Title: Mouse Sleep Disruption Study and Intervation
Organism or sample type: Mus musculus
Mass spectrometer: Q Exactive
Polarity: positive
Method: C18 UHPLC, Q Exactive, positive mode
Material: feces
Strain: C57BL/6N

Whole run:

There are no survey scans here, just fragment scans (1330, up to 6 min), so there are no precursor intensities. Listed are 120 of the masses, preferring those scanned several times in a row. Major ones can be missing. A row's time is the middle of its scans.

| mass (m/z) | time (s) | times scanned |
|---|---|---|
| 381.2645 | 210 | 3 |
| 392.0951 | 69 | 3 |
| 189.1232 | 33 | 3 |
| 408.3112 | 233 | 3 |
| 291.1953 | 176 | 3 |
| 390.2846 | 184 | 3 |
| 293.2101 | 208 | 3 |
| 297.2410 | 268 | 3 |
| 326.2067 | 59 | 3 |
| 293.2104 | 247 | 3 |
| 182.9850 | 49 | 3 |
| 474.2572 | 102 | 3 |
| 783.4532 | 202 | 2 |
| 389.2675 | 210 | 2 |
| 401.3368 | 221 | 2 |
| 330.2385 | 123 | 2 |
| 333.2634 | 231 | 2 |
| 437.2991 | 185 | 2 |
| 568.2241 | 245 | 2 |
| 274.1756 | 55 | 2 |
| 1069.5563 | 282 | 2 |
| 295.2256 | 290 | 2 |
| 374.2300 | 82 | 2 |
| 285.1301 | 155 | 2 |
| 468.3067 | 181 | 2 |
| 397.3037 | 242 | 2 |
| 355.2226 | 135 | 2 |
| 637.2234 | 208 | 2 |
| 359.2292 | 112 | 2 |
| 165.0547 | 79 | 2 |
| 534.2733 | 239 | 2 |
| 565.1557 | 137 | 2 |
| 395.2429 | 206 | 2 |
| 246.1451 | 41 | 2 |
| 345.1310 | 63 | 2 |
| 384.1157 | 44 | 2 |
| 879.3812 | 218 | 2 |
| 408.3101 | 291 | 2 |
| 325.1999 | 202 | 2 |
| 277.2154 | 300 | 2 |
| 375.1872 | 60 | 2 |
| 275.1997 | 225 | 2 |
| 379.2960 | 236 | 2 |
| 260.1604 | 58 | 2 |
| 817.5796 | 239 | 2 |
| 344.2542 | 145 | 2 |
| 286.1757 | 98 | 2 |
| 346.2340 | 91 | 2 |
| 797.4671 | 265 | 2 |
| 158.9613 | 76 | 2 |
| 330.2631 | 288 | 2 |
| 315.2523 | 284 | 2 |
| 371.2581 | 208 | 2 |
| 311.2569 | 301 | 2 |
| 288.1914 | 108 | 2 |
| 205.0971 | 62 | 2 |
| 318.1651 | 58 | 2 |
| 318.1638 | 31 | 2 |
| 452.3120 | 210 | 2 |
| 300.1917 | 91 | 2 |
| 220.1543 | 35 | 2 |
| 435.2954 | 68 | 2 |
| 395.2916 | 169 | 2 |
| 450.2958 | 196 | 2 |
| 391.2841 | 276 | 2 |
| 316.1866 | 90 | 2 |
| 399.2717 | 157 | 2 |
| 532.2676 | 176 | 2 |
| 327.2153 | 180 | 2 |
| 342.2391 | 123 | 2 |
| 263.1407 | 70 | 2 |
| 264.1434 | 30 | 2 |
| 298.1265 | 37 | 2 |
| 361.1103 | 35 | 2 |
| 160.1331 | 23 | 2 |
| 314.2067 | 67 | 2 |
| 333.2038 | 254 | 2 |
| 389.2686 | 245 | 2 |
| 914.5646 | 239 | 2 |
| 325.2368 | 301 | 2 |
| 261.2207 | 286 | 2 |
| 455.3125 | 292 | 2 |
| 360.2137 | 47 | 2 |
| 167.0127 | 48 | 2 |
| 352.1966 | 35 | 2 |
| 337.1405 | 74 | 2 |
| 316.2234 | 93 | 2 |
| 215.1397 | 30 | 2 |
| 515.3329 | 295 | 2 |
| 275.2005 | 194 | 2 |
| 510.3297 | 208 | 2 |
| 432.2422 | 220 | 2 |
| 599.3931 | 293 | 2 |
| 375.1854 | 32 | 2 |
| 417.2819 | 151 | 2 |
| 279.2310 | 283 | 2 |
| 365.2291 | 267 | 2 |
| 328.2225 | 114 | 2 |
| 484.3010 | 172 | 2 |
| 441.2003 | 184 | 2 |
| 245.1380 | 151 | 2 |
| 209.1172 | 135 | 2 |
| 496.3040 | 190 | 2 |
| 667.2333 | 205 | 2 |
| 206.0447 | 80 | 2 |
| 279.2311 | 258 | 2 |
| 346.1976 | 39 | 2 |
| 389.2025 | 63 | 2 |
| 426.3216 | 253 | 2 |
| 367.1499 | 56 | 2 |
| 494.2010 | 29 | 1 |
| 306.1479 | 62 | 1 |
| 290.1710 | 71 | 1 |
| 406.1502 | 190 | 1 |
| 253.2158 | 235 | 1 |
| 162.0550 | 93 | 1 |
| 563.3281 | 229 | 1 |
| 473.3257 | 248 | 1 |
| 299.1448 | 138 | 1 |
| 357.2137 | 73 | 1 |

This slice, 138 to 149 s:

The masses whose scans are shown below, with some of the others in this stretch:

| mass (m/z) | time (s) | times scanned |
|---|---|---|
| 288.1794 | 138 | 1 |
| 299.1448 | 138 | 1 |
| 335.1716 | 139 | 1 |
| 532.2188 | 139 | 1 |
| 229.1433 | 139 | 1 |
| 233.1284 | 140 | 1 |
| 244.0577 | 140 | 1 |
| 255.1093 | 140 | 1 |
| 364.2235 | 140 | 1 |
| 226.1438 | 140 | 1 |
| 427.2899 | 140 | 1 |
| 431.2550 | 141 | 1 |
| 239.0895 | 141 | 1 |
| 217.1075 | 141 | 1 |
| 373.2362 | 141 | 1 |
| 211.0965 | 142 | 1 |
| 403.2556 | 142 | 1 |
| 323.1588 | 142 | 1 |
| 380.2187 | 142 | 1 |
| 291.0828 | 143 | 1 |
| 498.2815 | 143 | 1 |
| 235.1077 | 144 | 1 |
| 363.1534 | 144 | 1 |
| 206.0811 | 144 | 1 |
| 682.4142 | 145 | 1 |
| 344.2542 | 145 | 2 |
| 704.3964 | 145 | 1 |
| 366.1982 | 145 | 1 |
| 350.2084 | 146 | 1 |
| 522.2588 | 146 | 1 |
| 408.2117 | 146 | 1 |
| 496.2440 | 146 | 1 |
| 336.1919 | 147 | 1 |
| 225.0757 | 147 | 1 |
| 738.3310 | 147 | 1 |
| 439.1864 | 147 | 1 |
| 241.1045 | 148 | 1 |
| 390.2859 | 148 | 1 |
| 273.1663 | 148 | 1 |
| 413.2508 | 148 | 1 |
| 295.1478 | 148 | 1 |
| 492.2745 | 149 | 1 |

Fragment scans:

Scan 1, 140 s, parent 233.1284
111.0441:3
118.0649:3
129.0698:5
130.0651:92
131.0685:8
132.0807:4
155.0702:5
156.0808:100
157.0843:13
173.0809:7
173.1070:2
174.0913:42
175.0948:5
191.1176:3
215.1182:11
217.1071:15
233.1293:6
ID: Tentatively N-acetyl-l-tryptophanol, CC(=O)NC(CO)Cc1c[nH]c2ccccc12 (C13H16N2O2, [M+H]+). Estimated probability 0.62. Likely class: Indoles and derivatives.
Possible structures for C13H16N2O2 [M+H]+ (probability):
N-acetyl-l-tryptophanol, CC(=O)NC(CO)Cc1c[nH]c2ccccc12, p=0.62
something else, p=0.38
Fragment ions:
233.1293 precursor
215.1182 C13H15N2O+ loss of H2O
174.0913 C11H12NO+ loss of C2H5NO
156.0808 C11H10N+ loss of C2H7NO2
130.0651 C9H8N+ loss of C4H9NO2
129.0698 C10H9+ loss of C3H8N2O2

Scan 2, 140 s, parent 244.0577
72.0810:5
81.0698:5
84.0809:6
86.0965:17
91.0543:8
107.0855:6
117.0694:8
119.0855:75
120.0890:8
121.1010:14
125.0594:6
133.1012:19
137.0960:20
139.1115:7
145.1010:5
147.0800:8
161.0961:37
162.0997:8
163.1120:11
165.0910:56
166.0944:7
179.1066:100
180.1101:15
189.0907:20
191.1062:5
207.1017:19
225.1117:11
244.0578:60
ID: Ion formula probably C11H11NNaO4+. Another ion of the same compound would help confirm this. Much of the strong signal is not assigned to this ion.

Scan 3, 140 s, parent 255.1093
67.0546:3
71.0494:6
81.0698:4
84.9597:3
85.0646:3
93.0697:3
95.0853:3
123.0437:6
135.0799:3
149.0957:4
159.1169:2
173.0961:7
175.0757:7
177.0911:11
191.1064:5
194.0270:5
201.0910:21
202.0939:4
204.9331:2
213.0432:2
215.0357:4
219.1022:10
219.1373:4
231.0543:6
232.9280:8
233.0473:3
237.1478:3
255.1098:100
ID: Appears at about the same time as scan 1, and together they fit one molecule, C13H16N2O2, as [M+H]+ there and [M+Na]+ here. Tentatively N-acetyl-l-tryptophanol, CC(=O)NC(CO)Cc1c[nH]c2ccccc12 (C13H16N2O2, [M+Na]+). Another ion of the same compound would help confirm this. Estimated probability 0.57.
Fragment ions:
255.1098 precursor
201.0910 C13H13O2+ loss of H3N2Na
191.1064 C12H15O2+ loss of CHN2Na
177.0911 C11H13O2+ loss of C2H3N2Na
175.0757 C11H11O2+ loss of C2H5N2Na
173.0961 C12H13O+ loss of CH3N2NaO
159.1169 C12H15+ loss of CHN2NaO2
149.0957 C10H13O+ loss of C3H3N2NaO
135.0799 C9H11O+ loss of C4H5N2NaO
123.0437 C7H7O2+ loss of C6H9N2Na
95.0853 C7H11+ loss of C6H5N2NaO2
93.0697 C7H9+ loss of C6H7N2NaO2
85.0646 C5H9O+ loss of C8H7N2NaO
81.0698 C6H9+ loss of C7H7N2NaO2
71.0494 C4H7O+ loss of C9H9N2NaO
67.0546 C5H7+ loss of C8H9N2NaO2

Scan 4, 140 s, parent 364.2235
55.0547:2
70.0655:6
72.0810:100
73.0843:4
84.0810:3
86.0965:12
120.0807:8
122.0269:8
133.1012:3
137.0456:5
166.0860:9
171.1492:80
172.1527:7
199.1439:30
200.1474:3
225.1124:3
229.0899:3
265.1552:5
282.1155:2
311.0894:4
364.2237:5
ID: [M+H]+ of C19H29N3O4; probably Val-Val-Phe, CC(C)C(N)C(=O)NC(C(=O)NC(Cc1ccccc1)C(=O)O)C(C)C or a near isomer. Estimated probability 0.75.
Fragment ions:
364.2237 precursor
265.1552 C14H21N2O3+ loss of C5H9NO
199.1439 C10H19N2O2+ loss of C9H11NO2
171.1492 C9H19N2O+ loss of C10H11NO3
166.0860 C9H12NO2+ loss of C10H18N2O2
120.0807 C8H10N+
86.0965 C5H12N+
72.0810 C4H10N+
70.0655 C4H8N+

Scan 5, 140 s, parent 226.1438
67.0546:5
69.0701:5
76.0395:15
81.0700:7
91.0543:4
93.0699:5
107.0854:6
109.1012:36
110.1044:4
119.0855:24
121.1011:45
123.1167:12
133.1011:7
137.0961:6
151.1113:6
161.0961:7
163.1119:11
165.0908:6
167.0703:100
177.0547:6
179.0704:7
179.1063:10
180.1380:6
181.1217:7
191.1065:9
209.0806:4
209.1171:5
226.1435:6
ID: Ion formula C12H20NO3+; adduct and structure open. Estimated probability 1.00. Likely class: Carboxylic acids and derivatives.
Fragment ions:
226.1435 precursor
209.1171 C12H17O3+ loss of NH3
191.1065 C12H15O2+ loss of H2O + NH3
181.1217 C11H17O2+ loss of CH3NO
180.1380 C11H18NO+ loss of CH2O2
179.1063 C11H15O2+ loss of CH5NO
167.0703 C9H11O3+ loss of C3H9N
165.0908 C10H13O2+ loss of C2H7NO
163.1119 C11H15O+ loss of CH5NO2
161.0961 C11H13O+
151.1113 C10H15O+ loss of C2H5NO2
137.0961 C9H13O+ loss of C3H7NO2
133.1011 C10H13+ loss of C2H7NO3
123.1167 C9H15+ loss of C3H5NO3
121.1011 C9H13+ loss of C3H7NO3
119.0855 C9H11+ loss of C3H9NO3
109.1012 C8H13+ loss of C4H7NO3
107.0854 C8H11+ loss of C4H9NO3
93.0699 C7H9+ loss of C5H11NO3
81.0700 C6H9+ loss of C6H11NO3
76.0395 C2H6NO2+ loss of C10H14O
69.0701 C5H9+ loss of C7H11NO3
67.0546 C5H7+ loss of C7H13NO3

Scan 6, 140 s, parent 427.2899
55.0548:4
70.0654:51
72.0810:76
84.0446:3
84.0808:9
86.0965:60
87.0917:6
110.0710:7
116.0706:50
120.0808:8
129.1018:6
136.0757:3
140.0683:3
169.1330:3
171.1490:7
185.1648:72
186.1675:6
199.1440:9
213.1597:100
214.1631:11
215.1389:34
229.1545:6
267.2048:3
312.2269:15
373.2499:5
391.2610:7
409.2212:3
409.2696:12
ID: Ion C21H39N4O5+, likely [M+H]+ of C21H38N4O5; structure open. Estimated probability 0.88. Likely class: Polypeptides. A better scan would help confirm this.
Possible structures for C21H38N4O5 [M+H]+ (probability):
CC(C)CC(NC(=O)C(N)C(C)C)C(=O)N1CCCC1C(=O)NC(C(=O)O)C(C)C, p=0.12
CCC(C)C(NC(=O)C(N)C(C)C)C(=O)N1CCCC1C(=O)NC(C(=O)O)C(C)C (in silico), p=0.05
something else, p=0.83
Fragment ions:
312.2269 C16H30N3O3+ loss of C5H9NO2
229.1545 C11H21N2O3+ loss of C10H18N2O2
215.1389 C10H19N2O3+
213.1597 C11H21N2O2+
199.1440 C10H19N2O2+
185.1648 C10H21N2O+
171.1490 C9H19N2O+
129.1018 C6H13N2O+
120.0808 C8H10N+
116.0706 C5H10NO2+
110.0710 C5H8N3+
87.0917 C4H11N2+
86.0965 C5H12N+
84.0808 C5H10N+
72.0810 C4H10N+
70.0654 C4H8N+

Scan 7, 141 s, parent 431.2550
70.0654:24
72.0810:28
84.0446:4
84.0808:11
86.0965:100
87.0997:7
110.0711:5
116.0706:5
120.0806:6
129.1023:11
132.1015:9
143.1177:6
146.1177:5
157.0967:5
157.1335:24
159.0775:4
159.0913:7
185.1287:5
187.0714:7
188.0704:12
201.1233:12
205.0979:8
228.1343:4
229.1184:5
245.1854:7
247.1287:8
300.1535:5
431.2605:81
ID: Low-mass fragments fit 159.0913 C10H11N2+, 120.0806 C8H10N+, 86.0965 C5H12N+, 84.0808 C5H10N+, 72.0810 C4H10N+, 70.0654 C4H8N+. Commonly read as 86.0965 (leucine or isoleucine immonium), 70.0654 (proline immonium), though other structures fit. Ranked ion formulas (unconfirmed): C24H35N2O5+ 0.13.

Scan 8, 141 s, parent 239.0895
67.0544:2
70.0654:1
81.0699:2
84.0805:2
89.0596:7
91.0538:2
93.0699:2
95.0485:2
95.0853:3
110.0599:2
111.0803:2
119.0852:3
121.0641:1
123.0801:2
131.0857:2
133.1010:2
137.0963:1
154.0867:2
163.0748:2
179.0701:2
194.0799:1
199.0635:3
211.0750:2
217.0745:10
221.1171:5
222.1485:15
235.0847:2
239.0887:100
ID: Low-mass fragments fit 133.1010 C10H13+, 119.0852 C9H11+, 95.0853 C7H11+, 93.0699 C7H9+, 91.0538 C7H7+, 89.0596 C4H9O2+, 84.0805 C5H10N+, 81.0699 C6H9+, 70.0654 C4H8N+, 67.0544 C5H7+. Commonly read as 89.0596 (polyethylene glycol unit), though other structures fit.

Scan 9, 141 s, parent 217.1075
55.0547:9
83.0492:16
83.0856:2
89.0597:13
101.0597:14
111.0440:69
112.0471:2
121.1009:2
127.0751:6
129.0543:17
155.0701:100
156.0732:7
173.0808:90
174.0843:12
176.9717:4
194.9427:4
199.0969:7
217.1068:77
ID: Tentatively Lactone G (AA-DEG), O=C1CCCCC(=O)OCCOCCO1 (C10H16O5, [M+H]+). Estimated probability 0.62.
Possible structures for C10H16O5 [M+H]+ (probability):
Lactone G (AA-DEG), O=C1CCCCC(=O)OCCOCCO1, p=0.62
something else, p=0.38
Fragment ions:
217.1068 precursor
199.0969 C10H15O4+ loss of H2O
173.0808 C8H13O4+ loss of C2H4O
155.0701 C8H11O3+ loss of C2H6O2
129.0543 C6H9O3+ loss of C4H8O2
127.0751 C7H11O2+ loss of C3H6O3
111.0440 C6H7O2+ loss of C4H10O3
101.0597 C5H9O2+ loss of C5H8O3
89.0597 C4H9O2+ loss of C6H8O3
83.0492 C5H7O+ loss of C5H10O4
55.0547 C4H7+ loss of C6H10O5

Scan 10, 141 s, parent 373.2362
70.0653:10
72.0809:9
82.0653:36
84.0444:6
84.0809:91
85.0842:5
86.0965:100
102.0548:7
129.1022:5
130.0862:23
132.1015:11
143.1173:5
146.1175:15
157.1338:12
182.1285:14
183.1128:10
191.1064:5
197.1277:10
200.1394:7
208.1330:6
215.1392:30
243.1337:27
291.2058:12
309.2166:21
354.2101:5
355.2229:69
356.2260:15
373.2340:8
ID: Low-mass fragments fit 157.1338 C8H17N2O+, 102.0548 C4H8NO2+, 86.0965 C5H12N+, 84.0809 C5H10N+, 84.0444 C4H6NO+, 82.0653 C5H8N+, 72.0809 C4H10N+, 70.0653 C4H8N+. Commonly read as 86.0965 (leucine or isoleucine immonium), 84.0809 (lysine or pipecolate immonium), though other structures fit.

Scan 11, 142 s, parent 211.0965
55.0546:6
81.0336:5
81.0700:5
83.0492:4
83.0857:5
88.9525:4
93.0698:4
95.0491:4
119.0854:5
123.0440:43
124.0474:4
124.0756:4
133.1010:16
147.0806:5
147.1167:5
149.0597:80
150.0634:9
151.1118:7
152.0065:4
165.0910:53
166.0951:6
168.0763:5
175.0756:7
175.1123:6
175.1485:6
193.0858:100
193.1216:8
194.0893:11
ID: Ion C11H15O4+, likely [M+H]+ of C11H14O4; structure open. Estimated probability 0.96.
Possible structures for C11H14O4 [M+H]+ (probability):
O=C(O)CCCCc1cc(O)cc(O)c1, p=0.42
5-34DiHydroxyPhenylValeric acid, O=C(O)CCCCc1ccc(O)c(O)c1, p=0.08
something else, p=0.50
Fragment ions:
193.0858 C11H13O3+ loss of H2O
175.0756 C11H11O2+ loss of 2 H2O
165.0910 C10H13O2+ loss of CH2O2
149.0597 C9H9O2+ loss of C2H6O2
147.0806 C10H11O+ loss of CH2O2 + H2O
133.1010 C10H13+ loss of CH2O4
123.0440 C7H7O2+ loss of C4H8O2
119.0854 C9H11+ loss of C2H4O4
95.0491 C6H7O+ loss of C5H8O3
93.0698 C7H9+ loss of C4H6O4
83.0857 C6H11+ loss of C5H4O4
83.0492 C5H7O+ loss of C6H8O3
81.0700 C6H9+ loss of C5H6O4
81.0336 C5H5O+ loss of C6H10O3
55.0546 C4H7+ loss of C7H8O4

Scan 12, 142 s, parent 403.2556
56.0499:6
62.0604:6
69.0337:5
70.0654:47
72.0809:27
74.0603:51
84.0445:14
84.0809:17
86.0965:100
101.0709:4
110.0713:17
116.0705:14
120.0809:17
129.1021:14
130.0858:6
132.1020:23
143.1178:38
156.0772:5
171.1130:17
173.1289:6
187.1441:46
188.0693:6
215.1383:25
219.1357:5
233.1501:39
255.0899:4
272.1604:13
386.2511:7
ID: Ion C18H35N4O6+, likely [M+H]+ of C18H34N4O6; structure open. Estimated probability 0.98.
Fragment ions:
272.1604 C12H22N3O4+ loss of C6H13NO2
233.1501 C10H21N2O4+ loss of C8H14N2O2
215.1383 C10H19N2O3+ loss of C8H16N2O3
187.1441 C9H19N2O2+
173.1289 C8H17N2O2+
171.1130 C8H15N2O2+
156.0772 C6H10N3O2+
143.1178 C7H15N2O+
132.1020 C6H14NO2+
130.0858 C6H12NO2+
129.1021 C6H13N2O+
120.0809 C8H10N+
116.0705 C5H10NO2+
110.0713 C5H8N3+
101.0709 C4H9N2O+
86.0965 C5H12N+
84.0809 C5H10N+
84.0445 C4H6NO+
74.0603 C3H8NO+
72.0809 C4H10N+
70.0654 C4H8N+
69.0337 C4H5O+
62.0604 C2H8NO+
56.0499 C3H6N+

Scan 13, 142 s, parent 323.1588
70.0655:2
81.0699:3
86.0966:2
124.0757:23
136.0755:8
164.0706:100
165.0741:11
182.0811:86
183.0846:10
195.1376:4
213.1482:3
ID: Ion formula probably C16H23N2O5+. Estimated probability 0.51.
Fragment ions:
182.0811 C9H12NO3+ loss of C7H11NO2
164.0706 C9H10NO2+ loss of C7H13NO3
136.0755 C8H10NO+ loss of C8H13NO4
124.0757 C7H10NO+ loss of C9H13NO4

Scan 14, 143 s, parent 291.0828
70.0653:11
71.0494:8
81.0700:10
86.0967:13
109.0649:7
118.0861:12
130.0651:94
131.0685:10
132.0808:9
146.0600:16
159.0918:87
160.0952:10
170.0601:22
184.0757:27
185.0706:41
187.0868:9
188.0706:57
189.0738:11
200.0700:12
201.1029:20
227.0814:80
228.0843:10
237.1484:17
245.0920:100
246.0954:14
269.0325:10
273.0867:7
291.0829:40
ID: Likely calcium adduct ion: CaC13H19N2OS+. Estimated probability 0.52.

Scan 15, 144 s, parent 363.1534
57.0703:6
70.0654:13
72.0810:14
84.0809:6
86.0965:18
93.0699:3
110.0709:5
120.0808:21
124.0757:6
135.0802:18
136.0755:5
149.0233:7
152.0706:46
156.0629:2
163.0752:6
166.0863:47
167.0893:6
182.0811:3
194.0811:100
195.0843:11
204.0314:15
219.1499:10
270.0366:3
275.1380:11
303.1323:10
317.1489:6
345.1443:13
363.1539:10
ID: Ion C18H23N2O6+, likely [M+H]+ of C18H22N2O6; structure open. Estimated probability 0.95.
Fragment ions:
363.1539 precursor
345.1443 C18H21N2O5+ loss of H2O
317.1489 C17H21N2O4+ loss of CH2O2
303.1323 C16H19N2O4+ loss of C2H4O2
275.1380 C15H19N2O3+ loss of C3H4O3
219.1499 C13H19N2O+ loss of C5H4O5
194.0811 C10H12NO3+ loss of C8H11NO3
166.0863 C9H12NO2+ loss of C9H11NO4
163.0752 C10H11O2+
152.0706 C8H10NO2+
149.0233 C8H5O3+
136.0755 C8H10NO+
135.0802 C9H11O+
124.0757 C7H10NO+
120.0808 C8H10N+
86.0965 C5H12N+
84.0809 C5H10N+
72.0810 C4H10N+
70.0654 C4H8N+
57.0703 C4H9+

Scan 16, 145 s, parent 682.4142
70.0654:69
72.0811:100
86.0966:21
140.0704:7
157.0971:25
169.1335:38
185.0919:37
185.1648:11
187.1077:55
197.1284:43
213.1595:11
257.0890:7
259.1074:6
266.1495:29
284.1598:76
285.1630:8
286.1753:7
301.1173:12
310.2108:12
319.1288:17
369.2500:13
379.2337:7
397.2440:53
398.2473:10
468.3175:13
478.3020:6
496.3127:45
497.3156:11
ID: Ion C32H56N7O9+, likely [M+H]+ of C32H55N7O9; structure open. Estimated probability 0.97. Likely class: Polypeptides.
Fragment ions:
496.3127 C24H42N5O6+ loss of C8H14N2O3
301.1173 C16H17N2O4+
286.1753 C13H24N3O4+
266.1495 C13H20N3O3+
259.1074 C14H15N2O3+
213.1595 C11H21N2O2+
197.1284 C10H17N2O2+
187.1077 C8H15N2O3+
185.1648 C10H21N2O+
185.0919 C8H13N2O3+
169.1335 C9H17N2O+
157.0971 C7H13N2O2+
140.0704 C7H10NO2+
86.0966 C5H12N+
72.0811 C4H10N+
70.0654 C4H8N+

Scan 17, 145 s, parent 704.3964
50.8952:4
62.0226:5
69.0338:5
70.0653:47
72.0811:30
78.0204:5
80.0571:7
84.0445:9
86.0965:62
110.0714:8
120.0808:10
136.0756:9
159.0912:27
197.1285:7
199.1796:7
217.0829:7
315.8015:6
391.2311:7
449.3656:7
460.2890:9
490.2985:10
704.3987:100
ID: Appears at about the same time as scan 16, and the two masses fit one molecule, C32H55N7O9, as [M+H]+ there and [M+Na]+ here. So this ion is probably C32H55N7NaO9+.
Fragment ions:
704.3987 precursor
449.3656 C29H45N4+
199.1796 C11H23N2O+
197.1285 C10H17N2O2+
159.0912 C10H11N2+
136.0756 C8H10NO+
120.0808 C8H10N+
110.0714 C5H8N3+
86.0965 C5H12N+
84.0445 C4H6NO+
72.0811 C4H10N+
70.0653 C4H8N+
69.0338 C4H5O+
62.0226 CH4NO2+

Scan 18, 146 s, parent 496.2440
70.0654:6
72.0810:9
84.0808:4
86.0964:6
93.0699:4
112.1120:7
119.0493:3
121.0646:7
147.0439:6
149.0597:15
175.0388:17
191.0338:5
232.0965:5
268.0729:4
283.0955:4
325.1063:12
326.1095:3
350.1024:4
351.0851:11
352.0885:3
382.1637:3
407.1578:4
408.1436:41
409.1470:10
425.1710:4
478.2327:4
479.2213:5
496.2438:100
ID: Ion C27H34N3O6+, likely [M+H]+ of C27H33N3O6; structure open. Estimated probability 0.98.
Possible structures for C27H33N3O6 [M+H]+ (probability):
COc1ccc2cc1Oc1cc(cc(OC)c1O)C=CC(=O)NCCCCNCCCNC(=O)C=C2, p=0.07
COc1cc2ccc1Oc1cc(cc(OC)c1O)C=CC(=O)NCCCCNCCCNC(=O)C=C2 (in silico), p=0.05
COc1c2ccc(c1OC)Oc1cc(ccc1O)C=CC(=O)NCCCNCCCCNC(=O)C=C2, p=0.04
something else, p=0.84
Fragment ions:
496.2438 precursor
478.2327 C27H32N3O5+ loss of H2O
425.1710 C23H25N2O6+ loss of C4H9N
408.1436 C23H22NO6+ loss of C4H12N2
407.1578 C23H23N2O5+ loss of C4H11NO
382.1637 C22H24NO5+ loss of C5H10N2O
351.0851 C20H15O6+ loss of C7H19N3
350.1024 C20H16NO5+ loss of C7H18N2O
325.1063 C19H17O5+ loss of C8H17N3O
283.0955 C17H15O4+
232.0965 C13H14NO3+
191.0338 C10H7O4+
175.0388 C10H7O3+
149.0597 C9H9O2+
147.0439 C9H7O2+
121.0646 C8H9O+
119.0493 C8H7O+
112.1120 C7H14N+
93.0699 C7H9+
86.0964 C5H12N+
84.0808 C5H10N+
72.0810 C4H10N+
70.0654 C4H8N+

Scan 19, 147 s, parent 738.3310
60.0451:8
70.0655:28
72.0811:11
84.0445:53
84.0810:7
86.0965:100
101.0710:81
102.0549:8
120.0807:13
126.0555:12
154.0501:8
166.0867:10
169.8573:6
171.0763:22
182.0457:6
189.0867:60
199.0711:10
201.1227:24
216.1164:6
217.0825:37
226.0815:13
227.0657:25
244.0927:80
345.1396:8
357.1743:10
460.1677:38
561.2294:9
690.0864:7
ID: Ion C32H48N7O13+, likely [M+H]+ of C32H47N7O13; structure open. Estimated probability 0.97. Likely class: Carboxylic acids and derivatives.
Fragment ions:
460.1677 C17H26N5O10+
227.0657 C9H11N2O5+
226.0815 C9H12N3O4+
201.1227 C9H17N2O3+
199.0711 C8H11N2O4+
189.0867 C7H13N2O4+
171.0763 C7H11N2O3+
166.0867 C9H12NO2+
154.0501 C7H8NO3+
126.0555 C6H8NO2+
120.0807 C8H10N+
102.0549 C4H8NO2+
101.0710 C4H9N2O+
86.0965 C5H12N+
84.0810 C5H10N+
84.0445 C4H6NO+
72.0811 C4H10N+
70.0655 C4H8N+
60.0451 C2H6NO+

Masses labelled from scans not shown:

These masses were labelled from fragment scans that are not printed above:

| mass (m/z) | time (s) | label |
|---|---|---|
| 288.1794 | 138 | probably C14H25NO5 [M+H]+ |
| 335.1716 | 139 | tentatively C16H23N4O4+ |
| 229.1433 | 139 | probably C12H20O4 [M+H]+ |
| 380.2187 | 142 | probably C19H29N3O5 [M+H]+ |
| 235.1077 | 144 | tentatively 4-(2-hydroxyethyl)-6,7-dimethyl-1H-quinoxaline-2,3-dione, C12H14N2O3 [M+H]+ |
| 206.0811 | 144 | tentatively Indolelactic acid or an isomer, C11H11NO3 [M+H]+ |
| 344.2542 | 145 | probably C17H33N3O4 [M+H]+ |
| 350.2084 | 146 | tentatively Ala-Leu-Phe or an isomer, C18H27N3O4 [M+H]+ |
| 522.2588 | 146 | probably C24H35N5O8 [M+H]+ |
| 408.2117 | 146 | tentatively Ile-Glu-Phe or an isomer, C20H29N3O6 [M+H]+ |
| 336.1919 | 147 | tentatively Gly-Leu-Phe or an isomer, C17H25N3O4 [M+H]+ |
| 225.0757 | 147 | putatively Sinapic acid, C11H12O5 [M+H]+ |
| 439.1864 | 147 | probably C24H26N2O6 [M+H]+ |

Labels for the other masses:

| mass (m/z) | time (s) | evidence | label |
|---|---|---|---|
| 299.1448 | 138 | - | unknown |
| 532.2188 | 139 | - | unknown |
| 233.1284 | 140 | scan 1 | tentatively N-acetyl-l-tryptophanol, C13H16N2O2 [M+H]+ |
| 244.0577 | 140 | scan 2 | tentatively C11H11NNaO4+ (the spectrum may be mixed) |
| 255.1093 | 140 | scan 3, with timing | probably [M+Na]+ of the molecule that gives 233.1284 (tentatively N-acetyl-l-tryptophanol) |
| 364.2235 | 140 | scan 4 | likely Val-Val-Phe or an isomer, C19H29N3O4 [M+H]+ |
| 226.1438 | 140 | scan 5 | C12H20NO3+ |
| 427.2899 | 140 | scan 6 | probably C21H38N4O5 [M+H]+ |
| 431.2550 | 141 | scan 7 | unknown |
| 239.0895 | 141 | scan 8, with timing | probably [M+Na]+ of the molecule that gives 217.1075 (tentatively Lactone G (AA-DEG)), usually a lab contaminant |
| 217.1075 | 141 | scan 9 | tentatively Lactone G (AA-DEG), C10H16O5 [M+H]+, usually a lab contaminant |
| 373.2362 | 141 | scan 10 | unknown |
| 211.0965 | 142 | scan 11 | probably C11H14O4 [M+H]+ |
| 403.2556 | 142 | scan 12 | probably C18H34N4O6 [M+H]+ |
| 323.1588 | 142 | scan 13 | tentatively C16H23N2O5+ |
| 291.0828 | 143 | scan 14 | probably a calcium adduct ion |
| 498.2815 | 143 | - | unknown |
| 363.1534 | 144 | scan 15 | probably C18H22N2O6 [M+H]+ |
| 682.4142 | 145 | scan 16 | probably C32H55N7O9 [M+H]+ |
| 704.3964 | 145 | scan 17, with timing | probably [M+Na]+ of the molecule that gives 682.4142 (C32H55N7O9) |
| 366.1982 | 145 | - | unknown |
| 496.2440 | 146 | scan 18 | probably C27H33N3O6 [M+H]+ |
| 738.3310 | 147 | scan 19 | probably C32H47N7O13 [M+H]+ |
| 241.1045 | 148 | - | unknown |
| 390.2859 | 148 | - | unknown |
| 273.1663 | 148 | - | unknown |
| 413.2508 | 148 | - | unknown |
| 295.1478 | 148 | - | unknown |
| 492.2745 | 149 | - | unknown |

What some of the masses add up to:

- At 140 s, 2 masses probably come from one molecule, tentatively N-acetyl-l-tryptophanol (C13H16N2O2): 233.1284 [M+H]+ and 255.1093 [M+Na]+.
- At 141 s, 2 masses probably come from one molecule, tentatively Lactone G (AA-DEG) (C10H16O5), usually a lab contaminant: 217.1075 [M+H]+ and 239.0895 [M+Na]+.
- At 145 s, 2 masses probably come from one molecule, C32H55N7O9: 682.4142 [M+H]+ and 704.3964 [M+Na]+.